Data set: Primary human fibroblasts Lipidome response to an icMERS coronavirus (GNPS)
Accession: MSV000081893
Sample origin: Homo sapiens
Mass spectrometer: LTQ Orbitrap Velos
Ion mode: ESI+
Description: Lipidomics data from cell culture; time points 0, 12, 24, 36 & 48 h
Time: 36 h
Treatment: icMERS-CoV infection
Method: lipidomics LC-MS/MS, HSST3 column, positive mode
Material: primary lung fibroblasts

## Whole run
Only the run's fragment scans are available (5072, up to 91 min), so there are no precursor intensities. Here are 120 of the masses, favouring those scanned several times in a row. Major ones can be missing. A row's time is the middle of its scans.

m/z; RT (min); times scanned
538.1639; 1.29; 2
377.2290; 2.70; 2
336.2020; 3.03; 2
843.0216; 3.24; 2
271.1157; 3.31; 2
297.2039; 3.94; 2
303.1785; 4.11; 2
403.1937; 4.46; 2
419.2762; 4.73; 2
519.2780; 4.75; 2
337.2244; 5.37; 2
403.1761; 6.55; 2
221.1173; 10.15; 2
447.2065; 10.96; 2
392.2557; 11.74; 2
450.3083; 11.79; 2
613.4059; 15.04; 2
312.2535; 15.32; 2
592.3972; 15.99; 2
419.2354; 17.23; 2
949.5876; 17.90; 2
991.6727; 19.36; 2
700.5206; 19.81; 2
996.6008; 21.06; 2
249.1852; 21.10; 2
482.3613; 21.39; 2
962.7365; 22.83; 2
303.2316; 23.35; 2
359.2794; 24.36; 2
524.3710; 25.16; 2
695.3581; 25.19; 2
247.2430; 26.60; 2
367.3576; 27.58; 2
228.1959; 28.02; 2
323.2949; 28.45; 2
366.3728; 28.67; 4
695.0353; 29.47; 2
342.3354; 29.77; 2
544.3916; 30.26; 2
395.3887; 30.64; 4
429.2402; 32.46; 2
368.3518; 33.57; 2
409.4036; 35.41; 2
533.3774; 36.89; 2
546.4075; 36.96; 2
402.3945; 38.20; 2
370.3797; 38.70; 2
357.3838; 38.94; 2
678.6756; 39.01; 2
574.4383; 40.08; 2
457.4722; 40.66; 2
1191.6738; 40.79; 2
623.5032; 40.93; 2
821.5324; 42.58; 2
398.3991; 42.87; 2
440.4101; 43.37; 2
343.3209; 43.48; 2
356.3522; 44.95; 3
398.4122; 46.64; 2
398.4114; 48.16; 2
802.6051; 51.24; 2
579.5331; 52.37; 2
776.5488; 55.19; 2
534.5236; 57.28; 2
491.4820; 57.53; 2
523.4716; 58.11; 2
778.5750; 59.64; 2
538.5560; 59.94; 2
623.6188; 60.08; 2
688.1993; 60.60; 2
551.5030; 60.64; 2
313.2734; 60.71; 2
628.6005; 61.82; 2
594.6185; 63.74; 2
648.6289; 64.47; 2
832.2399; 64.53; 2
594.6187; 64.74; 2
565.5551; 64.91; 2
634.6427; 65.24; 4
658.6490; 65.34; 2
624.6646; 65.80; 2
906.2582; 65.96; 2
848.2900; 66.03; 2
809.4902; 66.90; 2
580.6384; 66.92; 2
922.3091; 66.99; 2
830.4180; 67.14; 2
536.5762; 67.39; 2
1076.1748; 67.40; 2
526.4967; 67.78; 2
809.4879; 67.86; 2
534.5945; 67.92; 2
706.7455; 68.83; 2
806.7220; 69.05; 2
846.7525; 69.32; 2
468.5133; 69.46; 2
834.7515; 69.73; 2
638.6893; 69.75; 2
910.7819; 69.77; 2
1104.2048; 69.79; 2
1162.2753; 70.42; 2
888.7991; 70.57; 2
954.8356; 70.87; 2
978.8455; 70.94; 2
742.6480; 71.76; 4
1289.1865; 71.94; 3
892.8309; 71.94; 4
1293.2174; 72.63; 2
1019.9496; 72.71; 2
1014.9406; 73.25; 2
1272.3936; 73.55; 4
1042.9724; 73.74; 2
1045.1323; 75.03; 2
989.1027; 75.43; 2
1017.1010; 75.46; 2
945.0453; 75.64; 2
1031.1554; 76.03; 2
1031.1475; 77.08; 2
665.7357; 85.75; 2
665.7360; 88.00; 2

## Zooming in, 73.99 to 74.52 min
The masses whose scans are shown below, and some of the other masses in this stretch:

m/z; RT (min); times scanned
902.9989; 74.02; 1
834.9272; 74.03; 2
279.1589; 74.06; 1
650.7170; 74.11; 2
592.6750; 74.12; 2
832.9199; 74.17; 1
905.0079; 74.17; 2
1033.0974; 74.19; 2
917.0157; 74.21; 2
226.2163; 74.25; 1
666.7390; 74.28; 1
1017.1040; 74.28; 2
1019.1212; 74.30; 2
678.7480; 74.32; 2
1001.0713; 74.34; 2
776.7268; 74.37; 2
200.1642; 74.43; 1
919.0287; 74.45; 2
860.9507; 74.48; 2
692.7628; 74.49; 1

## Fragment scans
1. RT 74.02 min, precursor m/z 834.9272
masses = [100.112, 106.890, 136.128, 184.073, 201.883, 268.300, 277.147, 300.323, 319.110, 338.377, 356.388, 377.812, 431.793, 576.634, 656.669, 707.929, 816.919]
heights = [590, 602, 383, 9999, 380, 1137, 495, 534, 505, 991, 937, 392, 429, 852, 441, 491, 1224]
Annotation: Mass differences fit H2O to 816.919. Small ions: 100.112 C6H14N+. Formula: undetermined. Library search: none.

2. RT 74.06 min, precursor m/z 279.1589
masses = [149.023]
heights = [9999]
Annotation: Tentatively Dibutyl phthalate, CCCCOC(=O)c1ccccc1C(=O)OCCCC or a related isomer (C16H22O4, [M+H]+). Likely class: Benzene and substituted derivatives.
Annotated peaks: m/z 149.023 C8H5O3+

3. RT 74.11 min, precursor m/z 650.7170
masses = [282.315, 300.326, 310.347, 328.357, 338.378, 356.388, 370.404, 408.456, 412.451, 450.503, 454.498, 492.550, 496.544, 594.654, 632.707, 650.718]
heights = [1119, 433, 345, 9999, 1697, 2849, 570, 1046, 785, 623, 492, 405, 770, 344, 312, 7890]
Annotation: Tentative composition C44H92NO+.
Annotated peaks: m/z 650.718 C44H92NO+ precursor | m/z 496.544 C33H70NO+ | m/z 492.550 C34H70N+ | m/z 454.498 C30H64NO+ | m/z 450.503 C31H64N+ | m/z 412.451 C27H58NO+ | m/z 408.456 C28H58N+ | m/z 370.404 C24H52NO+ | m/z 356.388 C23H50NO+ | m/z 338.378 C23H48N+ | m/z 328.357 C21H46NO+ | m/z 300.326 C19H42NO+ | m/z 282.315 C19H40N+

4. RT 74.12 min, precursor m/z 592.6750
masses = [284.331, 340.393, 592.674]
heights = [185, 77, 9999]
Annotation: Ion formula C41H86N+; adduct and structure open. This scan alone may not settle the call.
Possible structures for C41H85N [M+H]+ (probability): N-methyl-N-octadecyl-4-octyltetradecan-1-amine, CCCCCCCCCCCCCCCCCCN(C)CCCC(CCCCCCCC)CCCCCCCCCC (0.07) | N-methyl-N-octadecyldocosan-1-amine, CCCCCCCCCCCCCCCCCCCCCCN(C)CCCCCCCCCCCCCCCCCC (0.05) | not listed (0.88)
Annotated peaks: m/z 592.674 C41H86N+ precursor | m/z 340.393 C23H50N+ | m/z 284.331 C19H42N+

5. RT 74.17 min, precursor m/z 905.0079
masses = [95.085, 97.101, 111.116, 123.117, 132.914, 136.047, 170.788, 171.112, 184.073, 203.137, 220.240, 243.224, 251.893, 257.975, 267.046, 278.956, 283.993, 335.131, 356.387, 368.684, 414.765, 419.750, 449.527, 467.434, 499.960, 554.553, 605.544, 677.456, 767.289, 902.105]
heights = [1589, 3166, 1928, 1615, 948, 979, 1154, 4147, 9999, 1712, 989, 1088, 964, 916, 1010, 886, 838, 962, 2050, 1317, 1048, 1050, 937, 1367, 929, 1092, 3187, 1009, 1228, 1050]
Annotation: Small ions: 123.117 C9H15+, 111.116 C8H15+, 97.101 C7H13+, 95.085 C7H11+. Formula: undetermined. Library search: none.

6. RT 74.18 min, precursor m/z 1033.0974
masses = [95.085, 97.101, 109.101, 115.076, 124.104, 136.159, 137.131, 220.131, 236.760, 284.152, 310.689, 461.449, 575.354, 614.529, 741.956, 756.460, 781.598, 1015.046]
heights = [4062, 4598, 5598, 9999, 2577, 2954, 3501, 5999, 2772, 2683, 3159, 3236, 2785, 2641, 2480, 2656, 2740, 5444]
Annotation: Small ions: 109.101 C8H13+, 97.101 C7H13+, 95.085 C7H11+. Formula: undetermined. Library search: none.

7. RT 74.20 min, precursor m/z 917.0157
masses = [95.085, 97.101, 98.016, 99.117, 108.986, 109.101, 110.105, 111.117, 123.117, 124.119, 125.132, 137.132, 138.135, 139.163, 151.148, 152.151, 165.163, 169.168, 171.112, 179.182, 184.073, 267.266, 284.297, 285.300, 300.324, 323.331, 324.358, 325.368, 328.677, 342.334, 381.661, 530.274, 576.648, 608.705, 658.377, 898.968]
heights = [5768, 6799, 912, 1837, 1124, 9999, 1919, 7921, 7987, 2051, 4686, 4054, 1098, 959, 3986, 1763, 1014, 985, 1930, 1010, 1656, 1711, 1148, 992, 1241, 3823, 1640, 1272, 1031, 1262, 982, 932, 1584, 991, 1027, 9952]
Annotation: Small ions: 165.163 C12H21+, 151.148 C11H19+, 137.132 C10H17+, 125.132 C9H17+, 123.117 C9H15+, 111.117 C8H15+, 109.101 C8H13+, 99.117 C7H15+, 97.101 C7H13+, 95.085 C7H11+. Formula: undetermined. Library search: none.

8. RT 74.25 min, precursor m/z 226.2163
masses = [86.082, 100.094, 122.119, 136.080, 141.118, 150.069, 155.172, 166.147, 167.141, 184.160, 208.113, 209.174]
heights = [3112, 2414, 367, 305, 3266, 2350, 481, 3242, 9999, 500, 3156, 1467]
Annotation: Tentative composition C14H28NO+. This scan alone may not settle the call. Much of the strong signal is not assigned to this ion.

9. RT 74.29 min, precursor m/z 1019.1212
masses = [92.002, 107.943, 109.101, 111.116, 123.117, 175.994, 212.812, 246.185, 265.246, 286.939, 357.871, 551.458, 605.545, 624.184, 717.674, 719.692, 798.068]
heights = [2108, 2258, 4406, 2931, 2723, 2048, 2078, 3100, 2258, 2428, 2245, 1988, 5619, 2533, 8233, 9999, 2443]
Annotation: Small ions: 123.117 C9H15+, 111.116 C8H15+, 109.101 C8H13+. Formula: undetermined. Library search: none.

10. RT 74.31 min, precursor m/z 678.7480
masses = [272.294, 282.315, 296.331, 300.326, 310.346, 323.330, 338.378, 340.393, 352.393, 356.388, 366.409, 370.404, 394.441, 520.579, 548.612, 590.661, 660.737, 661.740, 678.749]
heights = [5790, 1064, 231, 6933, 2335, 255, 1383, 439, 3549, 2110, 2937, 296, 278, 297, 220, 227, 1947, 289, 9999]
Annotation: Mass differences fit H2O to 660.737. Formula candidates: C46H96NO+, score 0.66. Assuming C46H96NO+: fragments: 660.737 C46H94N+, 520.579 C36H74N+, 394.441 C27H56N+, 370.404 C24H52NO+, 366.409 C25H52N+, 356.388 C23H50NO+, 352.393 C24H50N+, 340.393 C23H50N+, 338.378 C23H48N+, 310.346 C21H44N+, 300.326 C19H42NO+, 282.315 C19H40N+, 272.294 C17H38NO+. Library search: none.

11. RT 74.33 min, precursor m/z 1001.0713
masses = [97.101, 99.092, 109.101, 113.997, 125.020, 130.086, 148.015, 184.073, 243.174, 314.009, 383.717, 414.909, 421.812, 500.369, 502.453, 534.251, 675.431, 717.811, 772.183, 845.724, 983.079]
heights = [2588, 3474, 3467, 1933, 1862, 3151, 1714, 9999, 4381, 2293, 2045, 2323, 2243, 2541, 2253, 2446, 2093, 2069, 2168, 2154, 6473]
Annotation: Small ions: 109.101 C8H13+, 99.092 C5H11N2+, 97.101 C7H13+. Formula: undetermined. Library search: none.

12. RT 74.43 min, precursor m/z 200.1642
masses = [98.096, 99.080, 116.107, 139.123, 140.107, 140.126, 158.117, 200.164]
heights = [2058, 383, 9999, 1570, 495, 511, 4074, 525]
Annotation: Ion C11H22NO2+, likely [M+H]+ of C11H21NO2; structure open.
Annotated peaks: m/z 200.164 C11H22NO2+ precursor | m/z 158.117 C8H16NO2+ | m/z 140.107 C8H14NO+ | m/z 116.107 C6H14NO+ | m/z 98.096 C6H12N+

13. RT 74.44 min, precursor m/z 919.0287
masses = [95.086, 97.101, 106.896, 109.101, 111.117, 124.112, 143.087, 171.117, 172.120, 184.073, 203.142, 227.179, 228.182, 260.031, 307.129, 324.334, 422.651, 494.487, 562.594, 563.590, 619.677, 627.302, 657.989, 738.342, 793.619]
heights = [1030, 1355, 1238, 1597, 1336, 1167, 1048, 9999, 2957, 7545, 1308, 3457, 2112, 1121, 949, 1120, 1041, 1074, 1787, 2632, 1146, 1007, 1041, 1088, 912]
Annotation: Small ions: 171.117 C13H15+, 124.112 C8H14N+, 111.117 C8H15+, 109.101 C8H13+, 97.101 C7H13+, 95.086 C7H11+. Formula: undetermined. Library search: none.

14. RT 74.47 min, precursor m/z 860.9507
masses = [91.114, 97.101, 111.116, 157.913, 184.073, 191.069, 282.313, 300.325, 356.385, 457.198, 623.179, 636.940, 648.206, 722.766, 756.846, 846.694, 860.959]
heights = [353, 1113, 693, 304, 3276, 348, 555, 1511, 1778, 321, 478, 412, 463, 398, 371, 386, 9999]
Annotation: Small ions: 111.116 C8H15+, 97.101 C7H13+. Formula: undetermined. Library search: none.

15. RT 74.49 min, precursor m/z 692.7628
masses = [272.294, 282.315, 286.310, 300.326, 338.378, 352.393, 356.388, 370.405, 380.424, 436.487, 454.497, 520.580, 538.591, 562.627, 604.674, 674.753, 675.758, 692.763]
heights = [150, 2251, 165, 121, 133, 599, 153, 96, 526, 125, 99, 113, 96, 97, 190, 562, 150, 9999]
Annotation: Reads as inorganic or metal-containing ion. This scan alone may not settle the call.

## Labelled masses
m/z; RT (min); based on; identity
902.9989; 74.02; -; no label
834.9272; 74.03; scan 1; no label
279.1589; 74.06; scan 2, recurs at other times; tentatively Dibutyl phthalate or an isomer, C16H22O4 [M+H]+, usually a lab contaminant (perhaps background, or a peak's tail)
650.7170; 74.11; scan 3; tentatively C44H92NO+
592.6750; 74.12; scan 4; probably C41H86N+
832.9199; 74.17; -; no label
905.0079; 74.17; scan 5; no label
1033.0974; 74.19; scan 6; no label
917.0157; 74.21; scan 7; no label
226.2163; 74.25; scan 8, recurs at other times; tentatively C14H28NO+ (the spectrum may be mixed) (perhaps background, or a peak's tail)
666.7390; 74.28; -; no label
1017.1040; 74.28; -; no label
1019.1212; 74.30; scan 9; no label
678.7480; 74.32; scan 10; no label
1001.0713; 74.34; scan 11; no label
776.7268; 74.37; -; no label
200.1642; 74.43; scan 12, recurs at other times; probably C11H21NO2 [M+H]+ (perhaps background, or a peak's tail)
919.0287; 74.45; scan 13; no label
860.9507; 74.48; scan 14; no label
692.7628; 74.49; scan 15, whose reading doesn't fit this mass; no label